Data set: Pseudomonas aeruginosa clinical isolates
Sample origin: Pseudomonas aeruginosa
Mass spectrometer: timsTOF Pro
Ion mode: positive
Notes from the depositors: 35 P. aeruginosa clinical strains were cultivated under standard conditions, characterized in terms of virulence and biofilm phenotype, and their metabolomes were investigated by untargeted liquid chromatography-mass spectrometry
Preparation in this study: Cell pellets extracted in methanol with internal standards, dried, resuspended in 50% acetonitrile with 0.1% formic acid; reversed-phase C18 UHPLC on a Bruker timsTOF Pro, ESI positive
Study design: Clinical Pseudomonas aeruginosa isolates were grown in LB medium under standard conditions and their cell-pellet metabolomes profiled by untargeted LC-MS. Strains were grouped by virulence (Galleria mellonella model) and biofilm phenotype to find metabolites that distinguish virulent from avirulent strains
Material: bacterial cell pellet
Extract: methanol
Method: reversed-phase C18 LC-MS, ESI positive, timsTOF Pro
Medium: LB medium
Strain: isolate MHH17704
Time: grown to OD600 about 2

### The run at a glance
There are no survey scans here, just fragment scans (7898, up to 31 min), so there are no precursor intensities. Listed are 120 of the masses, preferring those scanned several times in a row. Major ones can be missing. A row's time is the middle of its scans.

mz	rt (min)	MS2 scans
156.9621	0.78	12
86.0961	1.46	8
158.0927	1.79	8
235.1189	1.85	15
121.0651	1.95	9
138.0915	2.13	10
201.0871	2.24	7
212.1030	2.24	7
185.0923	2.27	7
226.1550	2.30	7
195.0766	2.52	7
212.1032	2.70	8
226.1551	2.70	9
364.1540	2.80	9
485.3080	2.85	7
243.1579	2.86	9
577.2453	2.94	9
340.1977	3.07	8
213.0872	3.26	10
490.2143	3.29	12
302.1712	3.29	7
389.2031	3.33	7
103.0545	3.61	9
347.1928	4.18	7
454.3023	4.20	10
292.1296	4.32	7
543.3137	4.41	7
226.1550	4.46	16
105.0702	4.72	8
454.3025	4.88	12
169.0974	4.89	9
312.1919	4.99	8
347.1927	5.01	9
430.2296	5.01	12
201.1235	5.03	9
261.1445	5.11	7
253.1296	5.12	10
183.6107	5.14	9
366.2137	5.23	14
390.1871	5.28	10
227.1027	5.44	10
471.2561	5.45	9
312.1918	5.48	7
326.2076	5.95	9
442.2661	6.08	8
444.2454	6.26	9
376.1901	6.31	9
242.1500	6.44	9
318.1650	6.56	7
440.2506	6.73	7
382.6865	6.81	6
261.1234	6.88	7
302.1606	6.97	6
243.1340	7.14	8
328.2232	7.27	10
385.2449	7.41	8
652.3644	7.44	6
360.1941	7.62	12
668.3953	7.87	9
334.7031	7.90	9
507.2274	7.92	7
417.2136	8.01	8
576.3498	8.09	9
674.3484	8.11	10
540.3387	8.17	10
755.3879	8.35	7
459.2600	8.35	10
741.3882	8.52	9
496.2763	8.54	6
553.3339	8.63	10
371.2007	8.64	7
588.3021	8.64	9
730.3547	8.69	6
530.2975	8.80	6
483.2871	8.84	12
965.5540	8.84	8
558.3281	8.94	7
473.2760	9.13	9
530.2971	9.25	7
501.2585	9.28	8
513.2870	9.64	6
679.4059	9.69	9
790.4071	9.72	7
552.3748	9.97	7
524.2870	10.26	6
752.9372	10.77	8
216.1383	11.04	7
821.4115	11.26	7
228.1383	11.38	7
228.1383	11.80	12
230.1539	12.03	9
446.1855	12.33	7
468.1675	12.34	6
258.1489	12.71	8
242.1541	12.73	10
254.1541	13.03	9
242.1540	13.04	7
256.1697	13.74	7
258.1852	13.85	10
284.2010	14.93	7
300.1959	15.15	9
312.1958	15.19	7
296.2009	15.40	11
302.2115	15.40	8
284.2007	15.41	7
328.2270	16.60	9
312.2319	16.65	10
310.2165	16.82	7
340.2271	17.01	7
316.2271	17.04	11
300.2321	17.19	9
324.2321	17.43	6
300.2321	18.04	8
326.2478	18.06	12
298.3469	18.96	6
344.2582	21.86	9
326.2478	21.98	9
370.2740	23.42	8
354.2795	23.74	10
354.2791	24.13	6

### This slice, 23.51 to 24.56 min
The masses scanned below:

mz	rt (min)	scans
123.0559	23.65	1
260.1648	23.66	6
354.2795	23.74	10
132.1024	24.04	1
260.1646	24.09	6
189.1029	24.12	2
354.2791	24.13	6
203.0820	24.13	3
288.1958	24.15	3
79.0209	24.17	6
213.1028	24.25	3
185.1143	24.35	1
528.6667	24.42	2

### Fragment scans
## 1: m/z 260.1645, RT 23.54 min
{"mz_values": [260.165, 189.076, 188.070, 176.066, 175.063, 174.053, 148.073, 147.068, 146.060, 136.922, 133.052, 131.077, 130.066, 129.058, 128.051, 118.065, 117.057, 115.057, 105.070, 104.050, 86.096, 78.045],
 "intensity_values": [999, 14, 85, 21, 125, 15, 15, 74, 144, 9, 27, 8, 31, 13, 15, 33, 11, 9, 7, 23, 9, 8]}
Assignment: Formula C16H21NO2, ion [M+H]+. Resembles 2-heptyl-3-hydroxy-4(1H)-Quinolone (CCCCCCCc1[nH]c2ccccc2c(=O)c1O) but not peak for peak; possibly an isomer.
Fragment ions: 260.165 precursor; 188.070 C11H10NO2+ (loss of C5H12); 175.063 C10H9NO2+•; 147.068 C9H9NO+•; 146.060 C9H8NO+; 133.052 C8H7NO+•; 130.066 C9H8N+; 118.065 C8H8N+; 104.050 C7H6N+

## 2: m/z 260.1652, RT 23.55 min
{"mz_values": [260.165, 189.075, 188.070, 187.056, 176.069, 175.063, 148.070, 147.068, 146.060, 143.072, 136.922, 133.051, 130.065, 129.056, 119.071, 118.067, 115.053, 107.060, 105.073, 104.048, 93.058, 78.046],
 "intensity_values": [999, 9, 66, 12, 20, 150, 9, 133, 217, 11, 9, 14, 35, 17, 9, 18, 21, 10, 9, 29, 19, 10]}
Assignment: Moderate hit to 2-heptyl-3-hydroxy-4(1H)-Quinolone, CCCCCCCc1[nH]c2ccccc2c(=O)c1O; C16H21NO2 as [M+H]+. The formula is firmer than the structure.
Fragment ions: 260.165 precursor; 188.070 C11H10NO2+ (loss of C5H12); 175.063 C10H9NO2+•; 147.068 C9H9NO+•; 146.060 C9H8NO+; 130.065 C9H8N+

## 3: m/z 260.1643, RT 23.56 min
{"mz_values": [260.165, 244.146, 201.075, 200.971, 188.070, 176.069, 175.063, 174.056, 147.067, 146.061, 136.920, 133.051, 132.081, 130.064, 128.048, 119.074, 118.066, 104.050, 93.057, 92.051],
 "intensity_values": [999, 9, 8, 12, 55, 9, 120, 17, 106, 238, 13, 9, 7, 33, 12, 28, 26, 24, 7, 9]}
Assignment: Tentatively 2-heptyl-3-hydroxy-4(1H)-Quinolone, CCCCCCCc1nc2ccccc2c(O)c1O (C16H21NO2, [M+H]+). Likely class: Quinolines and derivatives.
Ranked candidates for C16H21NO2 [M+H]+: 0.70 2-heptyl-3-hydroxy-4(1H)-Quinolone, CCCCCCCc1nc2ccccc2c(O)c1O; 0.30 other
Fragment ions: 260.165 precursor; 188.070 C11H10NO2+ (loss of C5H12); 175.063 C10H9NO2+•; 174.056 C10H8NO2+ (loss of C6H14); 147.067 C9H9NO+•; 146.061 C9H8NO+; 119.074 C8H9N+•; 118.066 C8H8N+; 104.050 C7H6N+

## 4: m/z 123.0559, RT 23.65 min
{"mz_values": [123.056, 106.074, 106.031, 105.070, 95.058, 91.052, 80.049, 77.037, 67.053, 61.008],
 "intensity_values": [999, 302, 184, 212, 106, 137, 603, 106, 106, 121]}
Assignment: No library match. Formula: undetermined. Neutral losses: HNCO to 80.049. Small ions: 80.049 C5H6N+.

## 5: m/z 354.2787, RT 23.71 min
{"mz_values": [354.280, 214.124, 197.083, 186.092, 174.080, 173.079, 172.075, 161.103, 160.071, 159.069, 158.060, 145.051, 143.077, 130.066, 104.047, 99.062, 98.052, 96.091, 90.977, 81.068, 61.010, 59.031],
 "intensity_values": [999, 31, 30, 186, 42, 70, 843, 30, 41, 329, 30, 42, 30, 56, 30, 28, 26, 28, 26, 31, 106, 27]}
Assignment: C24H36NO+; most likely C24H35NO as [M+H]+. No structure assigned. Likely class: Quinolines and derivatives.
Ranked candidates for C24H35NO [M+H]+: 0.14 CCCCCCCCC=CCCCCCc1cc(=O)c2ccccc2[nH]1 (in silico); 0.86 other
Fragment ions: 354.280 precursor; 186.092 C12H12NO+; 172.075 C11H10NO+; 159.069 C10H9NO+•; 130.066 C9H8N+

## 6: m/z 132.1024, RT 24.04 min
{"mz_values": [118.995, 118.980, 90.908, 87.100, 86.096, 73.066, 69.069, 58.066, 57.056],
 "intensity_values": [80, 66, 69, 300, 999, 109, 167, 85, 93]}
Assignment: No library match. Formula: undetermined. Neutral losses: CH2O2 to 86.096. Small ions: 86.096 C5H12N+, 69.069 C5H9+, 58.066 C3H8N+. Often a marker: 86.096 (leucine or isoleucine immonium); isomers are possible.

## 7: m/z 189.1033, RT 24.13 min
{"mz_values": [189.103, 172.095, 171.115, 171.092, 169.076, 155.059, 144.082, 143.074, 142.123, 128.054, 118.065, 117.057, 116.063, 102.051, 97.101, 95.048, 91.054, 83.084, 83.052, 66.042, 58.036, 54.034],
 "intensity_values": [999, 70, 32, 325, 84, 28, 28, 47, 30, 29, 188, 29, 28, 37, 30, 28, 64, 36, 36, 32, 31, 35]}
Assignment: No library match. Formula: undetermined. Small ions: 171.092 C11H11N2+, 118.065 C8H8N+, 97.101 C7H13+, 54.034 C3H4N+.

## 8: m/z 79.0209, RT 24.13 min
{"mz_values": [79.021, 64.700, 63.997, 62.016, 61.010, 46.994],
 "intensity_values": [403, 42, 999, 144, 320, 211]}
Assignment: [M+H]+ of C2H6OS, probably Dimethyl sulfoxide, C[S+](C)[O-].
Ranked candidates for C2H6OS [M+H]+: 0.78 Dimethyl sulfoxide, C[S+](C)[O-]; 0.22 other
Fragment ions: 79.021 precursor; 61.010 C2H5S+ (loss of H2O); 46.994 CH3S+ (loss of CH4O)

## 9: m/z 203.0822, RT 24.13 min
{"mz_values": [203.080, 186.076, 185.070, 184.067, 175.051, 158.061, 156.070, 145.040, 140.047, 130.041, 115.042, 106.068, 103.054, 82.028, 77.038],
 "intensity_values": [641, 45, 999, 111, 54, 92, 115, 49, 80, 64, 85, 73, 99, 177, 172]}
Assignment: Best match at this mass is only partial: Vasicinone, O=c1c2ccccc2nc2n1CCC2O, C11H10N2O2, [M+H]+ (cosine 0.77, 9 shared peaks). Ranked ion formulas (unconfirmed): C11H11N2O2+ 0.40. Small ions: 103.054 C8H7+.

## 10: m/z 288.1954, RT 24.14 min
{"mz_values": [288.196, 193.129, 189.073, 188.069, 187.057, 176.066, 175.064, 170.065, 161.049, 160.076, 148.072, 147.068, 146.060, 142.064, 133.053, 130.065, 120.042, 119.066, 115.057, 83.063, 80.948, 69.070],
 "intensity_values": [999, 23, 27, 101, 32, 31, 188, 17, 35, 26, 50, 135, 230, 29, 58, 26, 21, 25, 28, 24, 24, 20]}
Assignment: Ion formula probably C18H26NO2+. The call may need more than this one scan.

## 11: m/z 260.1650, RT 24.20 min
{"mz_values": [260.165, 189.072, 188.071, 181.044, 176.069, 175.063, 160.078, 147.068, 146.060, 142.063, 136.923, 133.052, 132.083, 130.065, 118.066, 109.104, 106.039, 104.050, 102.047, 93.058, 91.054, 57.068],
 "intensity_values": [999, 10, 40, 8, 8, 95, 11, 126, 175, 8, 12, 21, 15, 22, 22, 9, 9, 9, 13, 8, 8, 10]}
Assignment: Tentatively 2-heptyl-3-hydroxy-4(1H)-Quinolone, CCCCCCCc1nc2ccccc2c(O)c1O (C16H21NO2, [M+H]+). Likely class: Quinolines and derivatives.
Ranked candidates for C16H21NO2 [M+H]+: 0.69 2-heptyl-3-hydroxy-4(1H)-Quinolone, CCCCCCCc1nc2ccccc2c(O)c1O; 0.31 other
Fragment ions: 260.165 precursor; 188.071 C11H10NO2+ (loss of C5H12); 175.063 C10H9NO2+•; 147.068 C9H9NO+•; 146.060 C9H8NO+; 133.052 C8H7NO+•; 130.065 C9H8N+; 118.066 C8H8N+; 104.050 C7H6N+; 91.054 C7H7+

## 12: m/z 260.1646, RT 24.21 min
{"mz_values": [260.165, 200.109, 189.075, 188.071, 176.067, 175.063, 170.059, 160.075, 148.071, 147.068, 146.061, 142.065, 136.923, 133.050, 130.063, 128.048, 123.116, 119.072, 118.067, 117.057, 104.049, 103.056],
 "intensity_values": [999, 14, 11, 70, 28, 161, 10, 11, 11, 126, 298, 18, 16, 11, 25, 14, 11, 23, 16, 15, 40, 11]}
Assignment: Tentatively 2-heptyl-3-hydroxy-4(1H)-Quinolone, CCCCCCCc1nc2ccccc2c(O)c1O (C16H21NO2, [M+H]+). Likely class: Quinolines and derivatives.
Ranked candidates for C16H21NO2 [M+H]+: 0.70 2-heptyl-3-hydroxy-4(1H)-Quinolone, CCCCCCCc1nc2ccccc2c(O)c1O; 0.30 other
Fragment ions: 260.165 precursor; 188.071 C11H10NO2+ (loss of C5H12); 175.063 C10H9NO2+•; 147.068 C9H9NO+•; 146.061 C9H8NO+; 142.065 C10H8N+; 104.049 C7H6N+

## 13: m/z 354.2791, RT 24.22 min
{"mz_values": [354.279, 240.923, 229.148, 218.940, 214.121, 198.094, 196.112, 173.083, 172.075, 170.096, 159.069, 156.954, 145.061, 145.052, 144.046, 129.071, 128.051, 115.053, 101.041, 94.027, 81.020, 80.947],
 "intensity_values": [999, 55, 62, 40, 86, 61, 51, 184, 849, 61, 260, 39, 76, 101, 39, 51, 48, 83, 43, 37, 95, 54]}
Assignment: Ion formula C24H36NO+; adduct and structure open. This scan alone may not settle the call.

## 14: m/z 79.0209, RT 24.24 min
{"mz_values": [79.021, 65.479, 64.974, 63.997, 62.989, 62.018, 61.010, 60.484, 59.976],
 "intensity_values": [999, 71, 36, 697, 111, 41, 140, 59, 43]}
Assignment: [M+H]+ of C2H6OS, probably Dimethyl sulfoxide, C[S+](C)[O-].
Ranked candidates for C2H6OS [M+H]+: 0.78 Dimethyl sulfoxide, C[S+](C)[O-]; 0.22 other
Fragment ions: 79.021 precursor; 62.989 CH3OS+ (loss of CH4); 61.010 C2H5S+ (loss of H2O)

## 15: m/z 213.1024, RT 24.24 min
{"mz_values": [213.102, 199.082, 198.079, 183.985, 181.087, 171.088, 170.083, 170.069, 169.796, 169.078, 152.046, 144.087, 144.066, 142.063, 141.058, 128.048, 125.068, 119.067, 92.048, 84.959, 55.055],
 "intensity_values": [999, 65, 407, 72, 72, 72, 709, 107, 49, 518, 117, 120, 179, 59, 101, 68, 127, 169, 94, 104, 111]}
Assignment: Ion formula C13H13N2O+; adduct and structure open.

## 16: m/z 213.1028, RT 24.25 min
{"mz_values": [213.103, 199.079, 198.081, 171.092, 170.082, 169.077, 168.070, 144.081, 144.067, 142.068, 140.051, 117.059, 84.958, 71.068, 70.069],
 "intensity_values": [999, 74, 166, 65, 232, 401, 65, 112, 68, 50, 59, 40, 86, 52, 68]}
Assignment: Ion formula C13H13N2O+; adduct and structure open. This scan alone may not settle the call.

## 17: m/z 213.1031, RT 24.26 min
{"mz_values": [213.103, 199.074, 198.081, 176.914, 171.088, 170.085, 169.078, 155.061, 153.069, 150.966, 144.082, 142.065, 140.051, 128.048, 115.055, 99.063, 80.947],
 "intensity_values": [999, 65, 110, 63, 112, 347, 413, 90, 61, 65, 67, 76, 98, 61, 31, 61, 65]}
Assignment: Ion formula C13H13N2O+; adduct and structure open. This scan alone may not settle the call.

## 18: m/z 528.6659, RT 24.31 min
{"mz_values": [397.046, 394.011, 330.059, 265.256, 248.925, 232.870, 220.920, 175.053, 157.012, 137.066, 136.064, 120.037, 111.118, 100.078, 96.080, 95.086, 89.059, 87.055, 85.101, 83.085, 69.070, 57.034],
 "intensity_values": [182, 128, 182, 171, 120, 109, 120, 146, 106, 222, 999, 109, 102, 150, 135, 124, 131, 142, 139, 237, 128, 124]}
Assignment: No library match. Formula: undetermined. Small ions: 95.086 C7H11+, 89.059 C4H9O2+, 87.055 C3H7N2O+, 85.101 C6H13+, 69.070 C5H9+, 57.034 C3H5O+.

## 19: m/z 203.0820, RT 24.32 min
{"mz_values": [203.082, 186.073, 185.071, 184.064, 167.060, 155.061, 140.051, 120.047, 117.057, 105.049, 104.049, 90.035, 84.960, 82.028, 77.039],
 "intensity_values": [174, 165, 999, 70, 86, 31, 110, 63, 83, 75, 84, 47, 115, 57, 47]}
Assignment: [M+H]+ of C11H10N2O2; probably Vasicinone, O=c1c2ccccc2nc2n1CCC2O or a near isomer.
Ranked candidates for C11H10N2O2 [M+H]+: 0.43 Vasicinone, O=c1c2ccccc2nc2n1CCC2O; 0.57 other
Fragment ions: 203.082 precursor; 185.071 C11H9N2O+ (loss of H2O); 167.060 C11H7N2+ (loss of 2 H2O); 104.049 C7H6N+ (loss of C4H5NO2); 90.035 C6H4N+; 82.028 C4H4NO+; 77.039 C6H5+

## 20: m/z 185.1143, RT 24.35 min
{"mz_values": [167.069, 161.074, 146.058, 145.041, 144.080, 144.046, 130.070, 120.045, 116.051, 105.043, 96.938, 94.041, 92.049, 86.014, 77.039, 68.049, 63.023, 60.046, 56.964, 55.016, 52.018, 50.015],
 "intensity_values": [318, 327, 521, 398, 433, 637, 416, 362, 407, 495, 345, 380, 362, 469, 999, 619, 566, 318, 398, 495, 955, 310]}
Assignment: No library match. Formula: undetermined.

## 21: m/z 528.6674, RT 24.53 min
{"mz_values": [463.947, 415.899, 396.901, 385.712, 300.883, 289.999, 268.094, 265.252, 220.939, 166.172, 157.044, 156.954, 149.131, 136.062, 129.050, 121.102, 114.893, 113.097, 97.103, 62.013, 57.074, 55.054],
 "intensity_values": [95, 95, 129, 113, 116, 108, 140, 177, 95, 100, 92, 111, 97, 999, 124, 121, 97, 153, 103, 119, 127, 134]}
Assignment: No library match. Formula: undetermined. Small ions: 136.062 C5H6N5+, 55.054 C4H7+. Often a marker: 136.062 (protonated adenine); isomers are possible.

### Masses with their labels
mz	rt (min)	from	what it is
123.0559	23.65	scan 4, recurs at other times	unassigned (perhaps background, or a peak's tail)
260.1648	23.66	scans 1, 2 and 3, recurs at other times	tentatively 2-heptyl-3-hydroxy-4(1H)-Quinolone or an isomer, C16H21NO2 [M+H]+ (perhaps background, or a peak's tail)
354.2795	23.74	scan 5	probably C24H35NO [M+H]+
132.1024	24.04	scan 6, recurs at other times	unassigned (perhaps background, or a peak's tail)
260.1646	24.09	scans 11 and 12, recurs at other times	tentatively 2-heptyl-3-hydroxy-4(1H)-Quinolone, C16H21NO2 [M+H]+ (perhaps background, or a peak's tail)
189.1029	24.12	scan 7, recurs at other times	unassigned (perhaps background, or a peak's tail)
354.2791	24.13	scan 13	probably C24H36NO+
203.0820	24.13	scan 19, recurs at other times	likely Vasicinone or an isomer, C11H10N2O2 [M+H]+ (perhaps background, or a peak's tail)
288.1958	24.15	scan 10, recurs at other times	tentatively C18H26NO2+ (perhaps background, or a peak's tail)
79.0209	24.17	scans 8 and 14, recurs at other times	likely Dimethyl sulfoxide, C2H6OS [M+H]+, usually a lab contaminant (perhaps background, or a peak's tail)
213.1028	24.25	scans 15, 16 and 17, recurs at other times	probably C13H13N2O+ (perhaps background, or a peak's tail)
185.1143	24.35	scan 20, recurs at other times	unassigned (perhaps background, or a peak's tail)
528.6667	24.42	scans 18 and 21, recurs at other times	unassigned (perhaps background, or a peak's tail)